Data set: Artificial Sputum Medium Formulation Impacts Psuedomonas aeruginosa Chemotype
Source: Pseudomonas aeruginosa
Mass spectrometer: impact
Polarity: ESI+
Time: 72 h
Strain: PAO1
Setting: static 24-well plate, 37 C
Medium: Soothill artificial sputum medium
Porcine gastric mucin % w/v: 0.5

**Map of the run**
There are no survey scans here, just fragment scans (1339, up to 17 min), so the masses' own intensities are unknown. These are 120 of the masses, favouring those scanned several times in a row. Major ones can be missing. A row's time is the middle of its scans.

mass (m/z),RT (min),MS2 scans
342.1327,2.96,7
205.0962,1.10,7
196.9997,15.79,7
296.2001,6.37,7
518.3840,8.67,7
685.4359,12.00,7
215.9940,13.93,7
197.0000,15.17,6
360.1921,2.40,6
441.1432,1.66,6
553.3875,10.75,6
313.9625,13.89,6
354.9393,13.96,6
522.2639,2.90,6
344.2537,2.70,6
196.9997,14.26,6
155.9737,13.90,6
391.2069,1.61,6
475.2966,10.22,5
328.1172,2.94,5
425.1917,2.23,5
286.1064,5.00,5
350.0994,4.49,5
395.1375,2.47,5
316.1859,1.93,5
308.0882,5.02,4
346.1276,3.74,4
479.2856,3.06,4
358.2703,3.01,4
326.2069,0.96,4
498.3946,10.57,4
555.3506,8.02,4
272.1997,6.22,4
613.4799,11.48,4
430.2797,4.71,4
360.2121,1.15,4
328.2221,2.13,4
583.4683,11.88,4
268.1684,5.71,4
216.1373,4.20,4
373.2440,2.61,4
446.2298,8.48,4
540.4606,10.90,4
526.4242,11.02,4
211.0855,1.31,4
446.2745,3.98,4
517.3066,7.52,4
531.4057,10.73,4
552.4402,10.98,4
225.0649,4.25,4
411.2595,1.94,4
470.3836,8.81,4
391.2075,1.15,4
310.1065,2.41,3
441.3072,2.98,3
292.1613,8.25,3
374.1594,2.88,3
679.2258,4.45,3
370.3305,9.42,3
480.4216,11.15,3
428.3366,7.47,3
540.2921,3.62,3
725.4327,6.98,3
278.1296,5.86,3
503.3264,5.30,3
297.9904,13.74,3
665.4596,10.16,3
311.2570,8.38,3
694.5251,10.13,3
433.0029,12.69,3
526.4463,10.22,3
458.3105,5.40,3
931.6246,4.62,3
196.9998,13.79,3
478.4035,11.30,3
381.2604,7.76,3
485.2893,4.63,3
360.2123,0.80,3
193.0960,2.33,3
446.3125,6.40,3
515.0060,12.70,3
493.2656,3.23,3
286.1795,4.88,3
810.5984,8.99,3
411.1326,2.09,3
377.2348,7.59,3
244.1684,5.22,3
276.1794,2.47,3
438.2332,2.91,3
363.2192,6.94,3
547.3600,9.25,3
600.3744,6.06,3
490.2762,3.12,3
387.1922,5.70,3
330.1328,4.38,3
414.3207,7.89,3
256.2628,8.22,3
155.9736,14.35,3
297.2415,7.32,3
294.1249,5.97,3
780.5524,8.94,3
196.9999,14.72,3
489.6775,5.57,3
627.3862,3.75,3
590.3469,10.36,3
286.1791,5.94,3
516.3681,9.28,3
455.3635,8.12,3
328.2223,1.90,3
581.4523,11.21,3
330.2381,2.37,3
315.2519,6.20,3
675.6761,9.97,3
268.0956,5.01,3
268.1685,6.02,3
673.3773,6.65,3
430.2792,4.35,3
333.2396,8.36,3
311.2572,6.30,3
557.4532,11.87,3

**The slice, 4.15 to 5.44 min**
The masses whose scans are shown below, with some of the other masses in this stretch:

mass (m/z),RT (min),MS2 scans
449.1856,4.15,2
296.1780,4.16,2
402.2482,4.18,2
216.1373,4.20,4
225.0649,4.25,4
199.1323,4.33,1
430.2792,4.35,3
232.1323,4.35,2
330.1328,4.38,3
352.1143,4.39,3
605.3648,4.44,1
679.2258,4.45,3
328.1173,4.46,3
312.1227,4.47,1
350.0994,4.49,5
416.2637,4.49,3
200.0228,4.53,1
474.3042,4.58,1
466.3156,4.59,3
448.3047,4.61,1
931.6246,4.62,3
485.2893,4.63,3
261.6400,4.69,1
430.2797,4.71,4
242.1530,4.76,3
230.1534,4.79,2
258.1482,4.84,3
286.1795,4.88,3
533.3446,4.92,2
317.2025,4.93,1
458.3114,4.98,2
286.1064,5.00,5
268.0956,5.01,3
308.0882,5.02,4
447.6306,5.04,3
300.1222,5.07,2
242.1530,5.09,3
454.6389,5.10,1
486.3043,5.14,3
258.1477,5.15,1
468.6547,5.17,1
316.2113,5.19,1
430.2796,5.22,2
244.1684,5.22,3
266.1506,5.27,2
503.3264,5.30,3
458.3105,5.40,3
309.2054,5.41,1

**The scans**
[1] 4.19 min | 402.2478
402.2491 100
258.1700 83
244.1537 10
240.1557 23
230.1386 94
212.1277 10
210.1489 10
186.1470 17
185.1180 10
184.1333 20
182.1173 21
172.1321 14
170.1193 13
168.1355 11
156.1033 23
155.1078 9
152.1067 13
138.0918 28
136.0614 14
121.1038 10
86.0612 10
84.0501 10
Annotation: Small ions: 138.0918 C8H12NO+. No confident formula. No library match.

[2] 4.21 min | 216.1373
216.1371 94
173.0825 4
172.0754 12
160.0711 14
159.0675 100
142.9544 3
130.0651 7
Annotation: Tentatively Pseudane V, CCCCCc1cc(=O)c2ccccc2[nH]1 (C14H17NO, [M+H]+). Estimated probability 0.54. Likely class: Quinolines and derivatives.
Possible structures for C14H17NO [M+H]+ (probability): Pseudane V, CCCCCc1cc(=O)c2ccccc2[nH]1, p=0.54 | 2-isopentylquinoline-4-one, CC(C)CCc1cc(=O)c2ccccc2[nH]1, p=0.10 | something else, p=0.36

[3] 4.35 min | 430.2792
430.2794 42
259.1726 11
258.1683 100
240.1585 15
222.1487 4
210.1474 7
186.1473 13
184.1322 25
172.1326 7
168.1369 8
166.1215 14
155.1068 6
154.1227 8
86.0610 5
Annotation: Ranked ion formulas (unconfirmed): C22H40NO7+, score 0.56. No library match.

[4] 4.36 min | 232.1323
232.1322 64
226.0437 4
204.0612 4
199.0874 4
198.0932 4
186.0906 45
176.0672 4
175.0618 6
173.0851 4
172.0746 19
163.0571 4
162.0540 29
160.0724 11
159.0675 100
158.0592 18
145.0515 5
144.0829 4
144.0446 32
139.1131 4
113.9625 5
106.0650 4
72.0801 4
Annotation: Precursor loses C2H6O to 186.0906. Tentatively 1-hydroxy-2-pentylquinolin-4-one, CCCCCc1cc(=O)c2ccccc2n1O (C14H17NO2, [M+H]+). Estimated probability 0.56. Likely class: Quinolines and derivatives.
Possible structures for C14H17NO2 [M+H]+ (probability): 1-hydroxy-2-pentylquinolin-4-one, CCCCCc1cc(=O)c2ccccc2n1O, p=0.56 | something else, p=0.44

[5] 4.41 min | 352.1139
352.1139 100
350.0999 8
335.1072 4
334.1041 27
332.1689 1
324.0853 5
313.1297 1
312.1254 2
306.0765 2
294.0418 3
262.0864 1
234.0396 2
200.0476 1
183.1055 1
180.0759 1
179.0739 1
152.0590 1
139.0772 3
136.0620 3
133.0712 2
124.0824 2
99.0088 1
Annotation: Precursor loses H2O to 334.1041. Tentative composition C20H18NO5+. A better scan would help confirm this. Estimated probability 0.73.

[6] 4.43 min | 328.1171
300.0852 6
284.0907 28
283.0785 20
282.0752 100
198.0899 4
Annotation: Precursor loses C2H6O to 282.0752. Likely formula C18H17NO5 ([M+H]+, ion C18H18NO5+). Estimated probability 0.73.

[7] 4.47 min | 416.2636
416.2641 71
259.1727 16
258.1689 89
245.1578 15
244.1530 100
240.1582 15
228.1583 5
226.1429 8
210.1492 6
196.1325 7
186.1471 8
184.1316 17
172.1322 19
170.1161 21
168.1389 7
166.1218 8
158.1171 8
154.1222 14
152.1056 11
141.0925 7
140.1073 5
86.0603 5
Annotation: Small ions: 168.1389 C10H18NO+, 140.1073 C8H14NO+, 86.0603 C4H8NO+. Ranked ion formulas (unconfirmed): C21H38NO7+, score 0.50. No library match.

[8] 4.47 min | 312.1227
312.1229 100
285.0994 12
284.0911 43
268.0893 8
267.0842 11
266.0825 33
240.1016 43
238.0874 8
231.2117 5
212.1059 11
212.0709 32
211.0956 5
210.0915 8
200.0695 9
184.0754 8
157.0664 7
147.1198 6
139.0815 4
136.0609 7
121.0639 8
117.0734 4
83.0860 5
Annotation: Precursor loses C2H4 to 284.0911, C2H6O to 266.0825. Likely formula C18H17NO4 ([M+H]+, ion C18H18NO4+). Estimated probability 0.79.
Possible structures for C18H17NO4 [M+H]+ (probability): CCOC(=O)c1oc2c(c1C)c(=O)n1c3c(cccc23)CCC1 (in silico), p=0.10 | something else, p=0.90

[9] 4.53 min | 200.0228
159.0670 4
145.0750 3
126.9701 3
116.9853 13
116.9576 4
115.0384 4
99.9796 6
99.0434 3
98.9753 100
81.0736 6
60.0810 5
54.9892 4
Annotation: Reads as inorganic or metal-containing ion. Estimated probability 0.80.

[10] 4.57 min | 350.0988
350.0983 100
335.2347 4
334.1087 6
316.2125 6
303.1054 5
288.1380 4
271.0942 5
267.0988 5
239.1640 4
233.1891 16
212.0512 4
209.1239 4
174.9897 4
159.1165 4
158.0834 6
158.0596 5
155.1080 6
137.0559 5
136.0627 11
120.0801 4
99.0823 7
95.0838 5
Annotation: Appears at about the same time as scan 6, and the two masses fit one molecule, C18H17NO5, as [M+H]+ there and [M+Na]+ here. That would make the ion C18H17NNaO5+.

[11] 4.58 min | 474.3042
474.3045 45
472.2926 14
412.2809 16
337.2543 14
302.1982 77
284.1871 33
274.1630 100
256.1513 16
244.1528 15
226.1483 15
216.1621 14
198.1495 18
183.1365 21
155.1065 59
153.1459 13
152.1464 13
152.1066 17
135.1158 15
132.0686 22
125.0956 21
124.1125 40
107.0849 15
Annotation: Small ions: 124.1125 C8H14N+, 107.0849 C8H11+. No confident formula. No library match.

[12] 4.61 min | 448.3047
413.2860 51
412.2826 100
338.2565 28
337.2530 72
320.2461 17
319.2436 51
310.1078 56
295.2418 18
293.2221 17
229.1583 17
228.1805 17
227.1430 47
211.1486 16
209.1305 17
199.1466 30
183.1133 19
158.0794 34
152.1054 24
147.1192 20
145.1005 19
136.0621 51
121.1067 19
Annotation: Precursor loses 2 H2O to 412.2826. Tentatively glycocholic acid, CC(CCC(=O)NCC(=O)O)C1CCC2C3C(O)CC4CC(O)CCC4(C)C3CC(O)C12C (C26H43NO6, [M+H-H2O]+). Estimated probability 0.59. Likely class: Steroids and steroid derivatives.
Possible structures (probability): glycocholic acid, CC(CCC(=O)NCC(=O)O)C1CCC2C3C(O)CC4CC(O)CCC4(C)C3CC(O)C12C as [M+H-H2O]+, p=0.59 | 7-oxo-glycolithocholate, CC(CCC(=O)NCC(=O)O)C1CCC2C3C(=O)CC4CC(O)CCC4(C)C3CCC12C as [M+H]+, p=0.07 | something else, p=0.34

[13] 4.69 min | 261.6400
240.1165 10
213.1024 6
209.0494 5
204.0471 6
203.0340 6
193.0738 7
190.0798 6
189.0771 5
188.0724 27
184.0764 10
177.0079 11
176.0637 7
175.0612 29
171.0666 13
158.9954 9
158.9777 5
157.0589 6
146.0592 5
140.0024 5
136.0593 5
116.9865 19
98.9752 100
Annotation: Reads as inorganic or metal-containing ion. A better scan would help confirm this. Estimated probability 0.78.

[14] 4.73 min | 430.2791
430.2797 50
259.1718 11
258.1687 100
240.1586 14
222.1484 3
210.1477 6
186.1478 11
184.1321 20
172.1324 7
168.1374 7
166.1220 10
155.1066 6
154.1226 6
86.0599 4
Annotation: Tentative composition C23H36N5O3+. A better scan would help confirm this. Estimated probability 0.66.

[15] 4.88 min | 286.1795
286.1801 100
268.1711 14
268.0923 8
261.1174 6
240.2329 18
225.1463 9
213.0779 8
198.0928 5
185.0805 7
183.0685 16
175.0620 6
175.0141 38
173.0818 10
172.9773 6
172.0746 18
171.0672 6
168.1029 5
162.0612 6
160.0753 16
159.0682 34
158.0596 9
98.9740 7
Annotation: Tentative composition C18H24NO2+.

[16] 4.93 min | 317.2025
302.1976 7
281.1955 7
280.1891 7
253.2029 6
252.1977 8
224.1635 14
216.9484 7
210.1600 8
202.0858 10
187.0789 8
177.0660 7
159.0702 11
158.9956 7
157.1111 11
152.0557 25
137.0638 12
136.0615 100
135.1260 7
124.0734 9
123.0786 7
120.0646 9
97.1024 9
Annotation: Small ions: 120.0646 C4H10NO3+. No confident formula. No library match.

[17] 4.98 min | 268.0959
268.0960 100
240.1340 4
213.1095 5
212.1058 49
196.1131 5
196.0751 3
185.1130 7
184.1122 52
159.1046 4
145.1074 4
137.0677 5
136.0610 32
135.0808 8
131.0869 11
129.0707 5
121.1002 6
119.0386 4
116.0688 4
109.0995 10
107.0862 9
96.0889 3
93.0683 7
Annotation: Tentative composition C16H14NO3+. Estimated probability 0.66.
Possible structures for C16H15NO4 [M+H-H2O]+ (probability): Coumarin 343, O=C(O)c1cc2cc3c4c(c2oc1=O)CCCN4CCC3, p=0.46 | something else, p=0.54

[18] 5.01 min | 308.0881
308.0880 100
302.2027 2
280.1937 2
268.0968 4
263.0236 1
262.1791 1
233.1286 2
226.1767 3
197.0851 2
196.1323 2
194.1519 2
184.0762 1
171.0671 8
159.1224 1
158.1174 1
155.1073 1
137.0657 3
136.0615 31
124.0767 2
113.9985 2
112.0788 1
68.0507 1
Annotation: Tentative composition C16H15NNaO4+. A better scan would help confirm this.

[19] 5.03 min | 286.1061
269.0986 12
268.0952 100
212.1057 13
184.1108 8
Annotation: Precursor loses H2O to 268.0952, C2H2O3 to 212.1057. [M+H]+ of C16H15NO4, probably Coumarin 343, O=C(O)c1cc2cc3c4c(c2oc1=O)CCCN4CCC3. Estimated probability 0.82. Likely class: Coumarins and derivatives.
Possible structures for C16H15NO4 [M+H]+ (probability): Coumarin 343, O=C(O)c1cc2cc3c4c(c2oc1=O)CCCN4CCC3, p=0.82 | something else, p=0.18

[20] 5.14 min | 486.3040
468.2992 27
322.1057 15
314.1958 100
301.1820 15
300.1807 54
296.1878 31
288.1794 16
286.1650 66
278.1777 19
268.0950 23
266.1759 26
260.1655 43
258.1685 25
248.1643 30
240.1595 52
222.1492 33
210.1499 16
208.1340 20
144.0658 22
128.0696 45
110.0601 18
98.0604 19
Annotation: No confident formula. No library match.

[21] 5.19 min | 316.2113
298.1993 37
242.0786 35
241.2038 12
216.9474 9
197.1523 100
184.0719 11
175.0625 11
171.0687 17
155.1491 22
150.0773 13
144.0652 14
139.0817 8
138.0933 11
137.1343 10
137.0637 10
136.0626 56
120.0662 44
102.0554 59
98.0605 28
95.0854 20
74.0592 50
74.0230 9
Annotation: Precursor loses H2O to 298.1993. [M+H]+ of C16H29NO5; probably 4-hydroxy-2-(3-oxododecanoylamino)butanoic acid, CCCCCCCCCC(=O)CC(=O)NC(CCO)C(=O)O or a near isomer. Estimated probability 0.74. Likely class: Carboxylic acids and derivatives.
Possible structures for C16H29NO5 [M+H]+ (probability): 4-hydroxy-2-(3-oxododecanoylamino)butanoic acid, CCCCCCCCCC(=O)CC(=O)NC(CCO)C(=O)O, p=0.44 | 4-hydroxy-2-(2-oxododecanoylamino)butanoic acid, CCCCCCCCCCC(=O)C(=O)NC(CCO)C(=O)O, p=0.03 | something else, p=0.53

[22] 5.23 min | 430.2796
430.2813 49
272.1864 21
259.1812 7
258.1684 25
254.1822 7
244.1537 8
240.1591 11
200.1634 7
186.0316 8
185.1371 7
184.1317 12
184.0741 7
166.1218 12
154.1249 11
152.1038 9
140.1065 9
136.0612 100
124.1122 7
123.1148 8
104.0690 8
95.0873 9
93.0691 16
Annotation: Tentative composition C23H36N5O3+. A better scan would help confirm this. Estimated probability 0.74.

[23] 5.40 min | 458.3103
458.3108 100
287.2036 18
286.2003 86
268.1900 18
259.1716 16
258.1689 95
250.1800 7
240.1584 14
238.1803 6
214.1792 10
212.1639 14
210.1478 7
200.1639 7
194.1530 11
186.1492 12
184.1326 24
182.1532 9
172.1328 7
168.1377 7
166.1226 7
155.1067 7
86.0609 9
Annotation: Small ions: 86.0609 C4H8NO+. Ranked ion formulas (unconfirmed): C24H44NO7+, score 0.46. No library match.

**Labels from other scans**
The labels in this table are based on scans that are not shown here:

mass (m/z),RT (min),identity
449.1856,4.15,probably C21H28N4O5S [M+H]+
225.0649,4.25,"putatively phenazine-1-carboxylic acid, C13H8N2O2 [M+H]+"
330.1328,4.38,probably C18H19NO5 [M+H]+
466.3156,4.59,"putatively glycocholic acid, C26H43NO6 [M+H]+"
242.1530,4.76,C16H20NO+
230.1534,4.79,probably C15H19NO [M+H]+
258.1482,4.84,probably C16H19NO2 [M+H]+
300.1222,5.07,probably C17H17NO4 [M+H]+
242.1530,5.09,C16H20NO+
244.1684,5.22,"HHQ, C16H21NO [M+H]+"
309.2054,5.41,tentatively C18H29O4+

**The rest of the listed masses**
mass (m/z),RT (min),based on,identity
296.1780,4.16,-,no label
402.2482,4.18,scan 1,no label
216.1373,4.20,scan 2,"tentatively Pseudane V, C14H17NO [M+H]+"
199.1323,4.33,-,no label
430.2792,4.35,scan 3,no label
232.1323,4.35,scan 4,"tentatively 1-hydroxy-2-pentylquinolin-4-one, C14H17NO2 [M+H]+"
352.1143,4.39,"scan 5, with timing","tentatively C20H18NO5+, though it may just be [M+Na]+ of the molecule that gives 330.1328 (C18H19NO5)"
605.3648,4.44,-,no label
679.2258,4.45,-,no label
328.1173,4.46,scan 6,probably C18H17NO5 [M+H]+
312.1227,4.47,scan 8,probably C18H17NO4 [M+H]+
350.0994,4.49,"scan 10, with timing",probably [M+Na]+ of the molecule that gives 328.1173 (C18H17NO5)
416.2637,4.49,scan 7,no label
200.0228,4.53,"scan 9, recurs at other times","probably an inorganic or metal-containing ion (perhaps background, or a peak's tail)"
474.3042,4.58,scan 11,no label
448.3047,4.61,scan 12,"tentatively glycocholic acid, C26H43NO6 [M+H-H2O]+"
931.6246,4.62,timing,probably [2M+H]+ of the molecule that gives 466.3156 (putatively glycocholic acid)
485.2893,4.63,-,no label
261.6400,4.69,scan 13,probably an inorganic or metal-containing ion
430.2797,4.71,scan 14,tentatively C23H36N5O3+
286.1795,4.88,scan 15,tentatively C18H24NO2+
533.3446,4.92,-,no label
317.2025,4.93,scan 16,no label
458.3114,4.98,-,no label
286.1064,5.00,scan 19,"likely Coumarin 343, C16H15NO4 [M+H]+, usually a lab contaminant"
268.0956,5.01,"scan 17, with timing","probably [M+H-H2O]+ of the molecule that gives 286.1064 (likely Coumarin 343), usually a lab contaminant"
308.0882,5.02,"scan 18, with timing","probably [M+Na]+ of the molecule that gives 286.1064 (likely Coumarin 343), usually a lab contaminant"
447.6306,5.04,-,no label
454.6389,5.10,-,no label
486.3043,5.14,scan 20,no label
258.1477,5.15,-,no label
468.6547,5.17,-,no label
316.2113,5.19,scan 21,"likely 4-hydroxy-2-(3-oxododecanoylamino)butanoic acid or an isomer, C16H29NO5 [M+H]+"
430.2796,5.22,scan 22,tentatively C23H36N5O3+
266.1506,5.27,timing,probably [M+Na]+ of the molecule that gives 244.1684 (HHQ)
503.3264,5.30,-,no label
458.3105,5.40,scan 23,no label

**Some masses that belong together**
- At 4.46 min, 2 masses probably come from one molecule, C18H17NO5: 328.1173 [M+H]+ and 350.0994 [M+Na]+.
- At 4.59 min, 2 masses probably come from one molecule, putatively glycocholic acid (C26H43NO6): 466.3156 [M+H]+ and 931.6246 [2M+H]+.
- At 5.00 min, 3 masses probably come from one molecule, likely Coumarin 343 (C16H15NO4), usually a lab contaminant: 286.1064 [M+H]+, 308.0882 [M+Na]+ and 268.0956 [M+H-H2O]+.
- At 5.22 min, 2 masses probably come from one molecule, HHQ (C16H21NO): 244.1684 [M+H]+ and 266.1506 [M+Na]+.